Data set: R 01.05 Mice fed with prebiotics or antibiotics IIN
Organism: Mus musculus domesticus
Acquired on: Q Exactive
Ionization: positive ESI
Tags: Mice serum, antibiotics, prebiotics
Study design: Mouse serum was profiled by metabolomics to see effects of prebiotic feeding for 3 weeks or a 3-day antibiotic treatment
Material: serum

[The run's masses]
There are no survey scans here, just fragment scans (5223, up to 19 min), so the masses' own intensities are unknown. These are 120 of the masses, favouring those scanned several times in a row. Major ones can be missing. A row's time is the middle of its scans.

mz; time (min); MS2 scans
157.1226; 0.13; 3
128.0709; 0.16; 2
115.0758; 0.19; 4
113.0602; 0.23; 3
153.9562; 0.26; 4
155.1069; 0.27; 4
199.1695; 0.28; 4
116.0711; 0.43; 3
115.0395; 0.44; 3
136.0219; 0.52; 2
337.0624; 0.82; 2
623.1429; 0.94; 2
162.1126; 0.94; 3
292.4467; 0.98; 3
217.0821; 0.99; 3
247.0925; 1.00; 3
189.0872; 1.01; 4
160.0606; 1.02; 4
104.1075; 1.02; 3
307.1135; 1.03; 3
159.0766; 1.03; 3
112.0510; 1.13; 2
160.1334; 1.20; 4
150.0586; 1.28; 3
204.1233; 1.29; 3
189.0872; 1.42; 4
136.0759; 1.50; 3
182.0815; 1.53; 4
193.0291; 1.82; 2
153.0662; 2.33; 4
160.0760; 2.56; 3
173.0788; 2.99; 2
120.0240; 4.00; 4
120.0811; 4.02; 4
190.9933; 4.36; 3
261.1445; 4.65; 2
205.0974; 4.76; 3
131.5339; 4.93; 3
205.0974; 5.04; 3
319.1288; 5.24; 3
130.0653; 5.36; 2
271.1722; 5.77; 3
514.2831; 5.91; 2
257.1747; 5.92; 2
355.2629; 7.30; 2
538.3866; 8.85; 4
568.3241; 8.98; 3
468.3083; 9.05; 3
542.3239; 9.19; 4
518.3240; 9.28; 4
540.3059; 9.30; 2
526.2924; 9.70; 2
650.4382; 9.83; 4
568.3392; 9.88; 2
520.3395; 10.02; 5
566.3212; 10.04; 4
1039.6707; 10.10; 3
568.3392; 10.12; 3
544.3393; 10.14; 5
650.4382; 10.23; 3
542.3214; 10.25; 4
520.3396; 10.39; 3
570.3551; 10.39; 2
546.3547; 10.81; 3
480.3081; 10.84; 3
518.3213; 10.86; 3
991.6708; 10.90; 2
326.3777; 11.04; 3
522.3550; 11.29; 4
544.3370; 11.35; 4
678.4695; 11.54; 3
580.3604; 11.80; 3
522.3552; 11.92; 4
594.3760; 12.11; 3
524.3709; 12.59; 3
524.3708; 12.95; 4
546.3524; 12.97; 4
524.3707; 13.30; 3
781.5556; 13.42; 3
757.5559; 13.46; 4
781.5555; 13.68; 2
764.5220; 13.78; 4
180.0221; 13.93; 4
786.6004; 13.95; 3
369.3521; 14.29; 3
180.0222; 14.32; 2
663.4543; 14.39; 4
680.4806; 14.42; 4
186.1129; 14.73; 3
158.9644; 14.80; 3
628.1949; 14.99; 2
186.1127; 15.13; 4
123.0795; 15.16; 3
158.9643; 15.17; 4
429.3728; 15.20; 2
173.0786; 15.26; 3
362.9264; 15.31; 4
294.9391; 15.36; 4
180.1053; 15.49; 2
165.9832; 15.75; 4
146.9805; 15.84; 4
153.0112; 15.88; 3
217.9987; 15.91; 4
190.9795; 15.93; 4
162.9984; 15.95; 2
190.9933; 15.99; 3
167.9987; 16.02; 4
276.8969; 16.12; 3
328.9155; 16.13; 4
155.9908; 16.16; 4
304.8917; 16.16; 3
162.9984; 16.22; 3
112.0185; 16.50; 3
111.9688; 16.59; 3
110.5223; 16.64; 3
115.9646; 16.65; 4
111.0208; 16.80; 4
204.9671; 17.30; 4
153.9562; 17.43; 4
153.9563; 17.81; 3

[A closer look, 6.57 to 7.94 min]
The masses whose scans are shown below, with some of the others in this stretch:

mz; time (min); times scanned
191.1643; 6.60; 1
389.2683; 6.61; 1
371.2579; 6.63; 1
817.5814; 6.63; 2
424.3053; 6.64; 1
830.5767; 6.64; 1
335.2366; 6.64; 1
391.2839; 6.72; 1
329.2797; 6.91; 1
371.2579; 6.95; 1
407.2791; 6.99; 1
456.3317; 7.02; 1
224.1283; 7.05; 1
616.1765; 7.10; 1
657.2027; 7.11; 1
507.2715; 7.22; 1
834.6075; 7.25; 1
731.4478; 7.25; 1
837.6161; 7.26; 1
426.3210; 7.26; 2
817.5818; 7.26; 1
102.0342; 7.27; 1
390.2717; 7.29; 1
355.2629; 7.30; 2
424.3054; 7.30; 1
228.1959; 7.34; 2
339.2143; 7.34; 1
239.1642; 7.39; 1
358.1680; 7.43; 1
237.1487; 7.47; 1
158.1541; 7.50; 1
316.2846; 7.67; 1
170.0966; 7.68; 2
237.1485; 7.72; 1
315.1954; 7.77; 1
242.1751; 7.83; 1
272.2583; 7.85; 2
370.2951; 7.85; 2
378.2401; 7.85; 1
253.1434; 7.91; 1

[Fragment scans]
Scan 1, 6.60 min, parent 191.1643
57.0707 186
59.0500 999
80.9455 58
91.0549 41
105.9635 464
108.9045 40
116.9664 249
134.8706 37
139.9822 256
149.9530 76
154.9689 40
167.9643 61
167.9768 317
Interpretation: Likely formula C10H22O3 ([M+H]+, ion C10H23O3+). Some main peaks are unassigned, so the spectrum may be mixed.

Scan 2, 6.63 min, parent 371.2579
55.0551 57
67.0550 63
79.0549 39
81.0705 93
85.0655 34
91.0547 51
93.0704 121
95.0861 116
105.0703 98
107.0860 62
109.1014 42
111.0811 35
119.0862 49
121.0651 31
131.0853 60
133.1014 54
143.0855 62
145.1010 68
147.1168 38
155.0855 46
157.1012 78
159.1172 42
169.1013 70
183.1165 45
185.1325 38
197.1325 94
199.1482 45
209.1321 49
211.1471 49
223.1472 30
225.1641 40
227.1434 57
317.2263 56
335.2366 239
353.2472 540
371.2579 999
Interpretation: Likely formula C24H38O5 ([M+H-2H2O]+, ion C24H35O3+). Confidence 0.87.
Chance of each structure for C24H38O5 [M+H-2H2O]+: CC(CCC(=O)O)C1CCC2C3=C(CC(O)C21C)C1(C)CCC(O)CC1CC3O 10% | other 90%
Peak assignments: 55.0551 C4H7+ | 67.0550 C5H7+ | 79.0549 C6H7+ | 81.0705 C6H9+ | 85.0655 C5H9O+ | 91.0547 C7H7+ | 93.0704 C7H9+ | 95.0861 C7H11+ | 105.0703 C8H9+ | 107.0860 C8H11+ | 109.1014 C8H13+ | 111.0811 C7H11O+ | 119.0862 C9H11+ | 121.0651 C8H9O+ | 131.0853 C10H11+ | 133.1014 C10H13+ | 143.0855 C11H11+ | 145.1010 C11H13+ | 147.1168 C11H15+ | 155.0855 C12H11+ | 157.1012 C12H13+ | 159.1172 C12H15+ | 169.1013 C13H13+ | 185.1325 C14H17+ | 197.1325 C15H17+ | 199.1482 C15H19+ | 225.1641 C17H21+ | 227.1434 C16H19O+ | 317.2263 C24H29+ | 353.2472 C24H33O2+ | 371.2579 C24H35O3+ (precursor)

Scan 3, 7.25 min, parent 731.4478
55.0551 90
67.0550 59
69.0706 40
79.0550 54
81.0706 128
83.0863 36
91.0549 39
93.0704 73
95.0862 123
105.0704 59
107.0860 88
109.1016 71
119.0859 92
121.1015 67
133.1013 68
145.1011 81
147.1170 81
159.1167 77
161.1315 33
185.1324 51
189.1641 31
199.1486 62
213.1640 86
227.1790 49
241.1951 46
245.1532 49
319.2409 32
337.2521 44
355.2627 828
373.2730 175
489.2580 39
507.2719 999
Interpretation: Ranked ion formulas (unconfirmed): C43H64NaO8+, score 0.08.

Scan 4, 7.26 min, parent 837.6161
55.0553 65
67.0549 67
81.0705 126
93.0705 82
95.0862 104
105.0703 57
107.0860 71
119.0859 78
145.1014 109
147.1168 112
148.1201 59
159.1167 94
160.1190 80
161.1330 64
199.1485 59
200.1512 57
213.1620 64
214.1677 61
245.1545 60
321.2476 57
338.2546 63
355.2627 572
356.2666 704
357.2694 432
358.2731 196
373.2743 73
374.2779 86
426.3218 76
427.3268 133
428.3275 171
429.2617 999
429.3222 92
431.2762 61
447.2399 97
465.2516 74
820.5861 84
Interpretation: No annotation.

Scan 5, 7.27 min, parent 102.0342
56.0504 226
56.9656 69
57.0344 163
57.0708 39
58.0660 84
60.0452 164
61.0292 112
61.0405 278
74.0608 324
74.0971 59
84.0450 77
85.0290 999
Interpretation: Not annotated.

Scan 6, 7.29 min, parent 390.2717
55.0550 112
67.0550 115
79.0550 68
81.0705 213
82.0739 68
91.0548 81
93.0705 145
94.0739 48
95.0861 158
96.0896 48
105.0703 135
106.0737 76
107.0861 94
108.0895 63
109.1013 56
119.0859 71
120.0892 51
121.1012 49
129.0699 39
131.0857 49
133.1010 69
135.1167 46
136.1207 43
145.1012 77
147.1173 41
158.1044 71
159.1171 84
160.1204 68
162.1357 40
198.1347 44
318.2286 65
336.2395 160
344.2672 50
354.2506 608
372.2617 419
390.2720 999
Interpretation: Composition C24H37O4+; not identified further. What was isolated is the M+1 isotope of that ion.

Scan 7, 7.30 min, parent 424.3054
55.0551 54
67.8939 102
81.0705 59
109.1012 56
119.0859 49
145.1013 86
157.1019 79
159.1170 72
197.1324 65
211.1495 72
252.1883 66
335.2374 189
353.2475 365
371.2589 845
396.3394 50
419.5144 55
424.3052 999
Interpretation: Tentatively 7-Ketodeoxycholic acid, CC(CCC(=O)O)C1CCC2C3C(=O)CC4CC(O)CCC4(C)C3CC(O)C12C (C24H38O5, [M+NH4]+). Confidence 0.52. Likely class: Steroids and steroid derivatives.
Chance of each structure for C24H38O5 [M+NH4]+: 7-Ketodeoxycholic acid, CC(CCC(=O)O)C1CCC2C3C(=O)CC4CC(O)CCC4(C)C3CC(O)C12C 52% | CC(CCC(=O)O)C1CCC2C3C(O)CC4CC(O)CCC4(C)C3C(=O)CC12C 4% | other 44%
Peak assignments: 55.0551 C4H7+ | 81.0705 C6H9+ | 109.1012 C8H13+ | 119.0859 C9H11+ | 145.1013 C11H13+ | 157.1019 C12H13+ | 159.1170 C12H15+ | 197.1324 C15H17+ | 211.1495 C16H19+ | 335.2374 C24H31O+ | 353.2475 C24H33O2+ | 371.2589 C24H35O3+ | 424.3052 C24H42NO5+ (precursor)

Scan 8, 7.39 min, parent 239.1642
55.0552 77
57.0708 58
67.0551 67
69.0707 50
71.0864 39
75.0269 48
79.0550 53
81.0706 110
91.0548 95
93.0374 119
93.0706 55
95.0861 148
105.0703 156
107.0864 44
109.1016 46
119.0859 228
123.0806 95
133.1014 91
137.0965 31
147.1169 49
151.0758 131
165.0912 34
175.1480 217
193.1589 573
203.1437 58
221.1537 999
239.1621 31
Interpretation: C14H22O3, seen as [M+H]+. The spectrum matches 3,4-Dimethyl-5-pentyl-2-furanpropanoic acid, CCCCCc1oc(CCC(=O)O)c(C)c1C (MSI level 2).
Peak assignments: 57.0708 C4H9+ from *CCCC | 67.0551 C5H7+ | 69.0707 C5H9+ | 71.0864 C5H11+ from *CCCCC | 79.0550 C6H7+ | 81.0706 C6H9+ | 91.0548 C7H7+ | 93.0706 C7H9+ | 95.0861 C7H11+ | 105.0703 C8H9+ | 107.0864 C8H11+ | 109.1016 C8H13+ | 119.0859 C9H11+ | 123.0806 C8H11O+ | 133.1014 C10H13+ | 137.0965 C9H13O+ | 147.1169 C11H15+ | 151.0758 C9H11O2+ | 165.0912 C10H13O2+ | 175.1480 C13H19+ | 193.1589 C13H21O+ | 203.1437 C14H19O+ | 221.1537 C14H21O2+

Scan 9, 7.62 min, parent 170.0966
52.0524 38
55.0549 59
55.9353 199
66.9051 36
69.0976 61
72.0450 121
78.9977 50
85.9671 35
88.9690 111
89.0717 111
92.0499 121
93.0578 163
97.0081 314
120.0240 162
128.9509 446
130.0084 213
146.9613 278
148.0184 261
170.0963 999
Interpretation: Best ion formula, uncertain: C12H12N+. Some main peaks are unassigned, so the spectrum may be mixed.

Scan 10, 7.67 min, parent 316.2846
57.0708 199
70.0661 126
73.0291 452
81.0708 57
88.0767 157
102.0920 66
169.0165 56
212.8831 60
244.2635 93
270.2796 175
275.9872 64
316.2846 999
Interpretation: Composition C18H38NO3+; not identified further. Confidence 0.99.
Peak assignments: 57.0708 C4H9+ | 70.0661 C4H8N+ | 73.0291 C3H5O2+ | 81.0708 C6H9+ | 88.0767 C4H10NO+ | 102.0920 C5H12NO+ | 244.2635 C15H34NO+ | 270.2796 C17H36NO+ | 316.2846 C18H38NO3+ (precursor)

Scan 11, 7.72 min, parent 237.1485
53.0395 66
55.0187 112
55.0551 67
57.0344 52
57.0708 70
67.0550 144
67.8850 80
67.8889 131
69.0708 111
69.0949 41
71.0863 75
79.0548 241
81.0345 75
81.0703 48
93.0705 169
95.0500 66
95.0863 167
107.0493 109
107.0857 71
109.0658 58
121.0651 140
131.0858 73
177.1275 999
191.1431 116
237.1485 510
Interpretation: Composition C14H21O3+; not identified further. Confidence 1.00.
Peak assignments: 53.0395 C4H5+ | 55.0187 C3H3O+ | 55.0551 C4H7+ | 57.0344 C3H5O+ | 57.0708 C4H9+ | 67.0550 C5H7+ | 69.0708 C5H9+ | 71.0863 C5H11+ | 79.0548 C6H7+ | 81.0345 C5H5O+ | 81.0703 C6H9+ | 93.0705 C7H9+ | 95.0500 C6H7O+ | 95.0863 C7H11+ | 107.0493 C7H7O+ | 107.0857 C8H11+ | 109.0658 C7H9O+ | 121.0651 C8H9O+ | 131.0858 C10H11+ | 177.1275 C12H17O+ | 191.1431 C13H19O+ | 237.1485 C14H21O3+ (precursor)

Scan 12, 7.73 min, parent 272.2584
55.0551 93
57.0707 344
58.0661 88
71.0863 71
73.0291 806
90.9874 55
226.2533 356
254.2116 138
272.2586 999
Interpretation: Composition C16H34NO2+; not identified further. Confidence 0.99.
Peak assignments: 55.0551 C4H7+ | 57.0707 C4H9+ | 58.0661 C3H8N+ | 71.0863 C5H11+ | 73.0291 C3H5O2+ | 226.2533 C15H32N+ | 272.2586 C16H34NO2+ (precursor)

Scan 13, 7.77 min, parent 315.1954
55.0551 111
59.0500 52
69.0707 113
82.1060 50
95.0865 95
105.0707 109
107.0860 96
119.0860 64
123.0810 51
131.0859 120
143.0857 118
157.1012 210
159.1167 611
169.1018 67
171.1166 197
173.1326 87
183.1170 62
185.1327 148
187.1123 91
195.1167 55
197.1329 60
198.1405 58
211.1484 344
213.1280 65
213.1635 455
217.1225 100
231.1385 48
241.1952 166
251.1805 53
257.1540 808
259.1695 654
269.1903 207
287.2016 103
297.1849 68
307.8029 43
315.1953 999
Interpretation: Composition C20H27O3+; not identified further. Confidence 1.00.
Peak assignments: 55.0551 C4H7+ | 59.0500 C3H7O+ | 69.0707 C5H9+ | 95.0865 C7H11+ | 105.0707 C8H9+ | 107.0860 C8H11+ | 119.0860 C9H11+ | 123.0810 C8H11O+ | 131.0859 C10H11+ | 143.0857 C11H11+ | 157.1012 C12H13+ | 159.1167 C12H15+ | 169.1018 C13H13+ | 171.1166 C13H15+ | 173.1326 C13H17+ | 183.1170 C14H15+ | 185.1327 C14H17+ | 187.1123 C13H15O+ | 195.1167 C15H15+ | 197.1329 C15H17+ | 211.1484 C16H19+ | 213.1280 C15H17O+ | 217.1225 C14H17O2+ | 231.1385 C15H19O2+ | 241.1952 C18H25+ | 251.1805 C19H23+ | 257.1540 C17H21O2+ | 259.1695 C17H23O2+ | 269.1903 C19H25O+ | 287.2016 C19H27O2+ | 297.1849 C20H25O2+ | 315.1953 C20H27O3+ (precursor)

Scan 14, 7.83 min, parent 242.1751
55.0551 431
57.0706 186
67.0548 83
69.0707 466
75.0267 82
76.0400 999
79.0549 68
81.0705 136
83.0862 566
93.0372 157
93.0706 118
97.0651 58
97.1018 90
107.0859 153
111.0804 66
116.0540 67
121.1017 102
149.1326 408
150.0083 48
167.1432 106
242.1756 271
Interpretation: Composition C13H24NO3+; not identified further. Confidence 1.00. Likely class: Carboxylic acids and derivatives.
Peak assignments: 55.0551 C4H7+ | 57.0706 C4H9+ | 67.0548 C5H7+ | 69.0707 C5H9+ | 76.0400 C2H6NO2+ | 79.0549 C6H7+ | 81.0705 C6H9+ | 83.0862 C6H11+ | 93.0706 C7H9+ | 97.0651 C6H9O+ | 97.1018 C7H13+ | 107.0859 C8H11+ | 111.0804 C7H11O+ | 121.1017 C9H13+ | 149.1326 C11H17+ | 167.1432 C11H19O+ | 242.1756 C13H24NO3+ (precursor)

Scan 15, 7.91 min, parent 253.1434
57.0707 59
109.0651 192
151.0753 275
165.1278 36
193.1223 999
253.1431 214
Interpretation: Likely formula C14H20O4 ([M+H]+, ion C14H21O4+). Confidence 0.97.
Peak assignments: 57.0707 C4H9+ | 109.0651 C7H9O+ | 151.0753 C9H11O2+ | 193.1223 C12H17O2+ | 253.1431 C14H21O4+ (precursor)

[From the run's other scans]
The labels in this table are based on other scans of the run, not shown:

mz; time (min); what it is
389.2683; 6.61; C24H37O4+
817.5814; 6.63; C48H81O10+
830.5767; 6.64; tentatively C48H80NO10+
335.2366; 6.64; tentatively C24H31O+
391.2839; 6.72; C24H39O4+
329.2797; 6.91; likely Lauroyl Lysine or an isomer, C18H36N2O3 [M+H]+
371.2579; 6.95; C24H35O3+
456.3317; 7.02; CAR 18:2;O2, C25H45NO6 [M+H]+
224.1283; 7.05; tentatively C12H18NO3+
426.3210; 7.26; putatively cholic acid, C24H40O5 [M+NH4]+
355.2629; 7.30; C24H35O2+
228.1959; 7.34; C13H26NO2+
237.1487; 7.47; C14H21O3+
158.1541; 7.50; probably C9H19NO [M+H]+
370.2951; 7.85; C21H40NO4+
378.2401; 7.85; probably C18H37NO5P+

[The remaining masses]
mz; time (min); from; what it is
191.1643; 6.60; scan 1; probably C10H22O3 [M+H]+ (the spectrum may be mixed)
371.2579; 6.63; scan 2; probably C24H38O5 [M+H-2H2O]+
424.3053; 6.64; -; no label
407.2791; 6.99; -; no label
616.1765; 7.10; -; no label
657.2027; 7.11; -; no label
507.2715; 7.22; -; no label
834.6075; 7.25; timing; probably [2M+NH4]+ of the molecule that gives 426.3210 (putatively cholic acid)
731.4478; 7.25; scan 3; no label
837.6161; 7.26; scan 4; no label
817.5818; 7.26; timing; probably [2M+H]+ of the molecule that gives 426.3210 (putatively cholic acid)
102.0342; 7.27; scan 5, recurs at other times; no label (perhaps background, or a peak's tail)
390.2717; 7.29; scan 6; perhaps an isotope peak of C24H37O4+
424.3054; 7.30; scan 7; tentatively 7-Ketodeoxycholic acid, C24H38O5 [M+NH4]+
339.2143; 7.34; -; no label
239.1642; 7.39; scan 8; putatively 3,4-Dimethyl-5-pentyl-2-furanpropanoic acid, C14H22O3 [M+H]+
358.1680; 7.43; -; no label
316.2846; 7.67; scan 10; C18H38NO3+
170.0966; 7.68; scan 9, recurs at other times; tentatively C12H12N+ (the spectrum may be mixed) (perhaps background, or a peak's tail)
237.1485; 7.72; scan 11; C14H21O3+
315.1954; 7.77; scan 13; C20H27O3+
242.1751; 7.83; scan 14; C13H24NO3+
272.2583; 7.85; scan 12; C16H34NO2+
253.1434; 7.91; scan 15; probably C14H20O4 [M+H]+

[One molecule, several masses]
- At 7.26 min, 3 masses probably come from one molecule, putatively cholic acid (C24H40O5): 426.3210 [M+NH4]+, 817.5818 [2M+H]+ and 834.6075 [2M+NH4]+.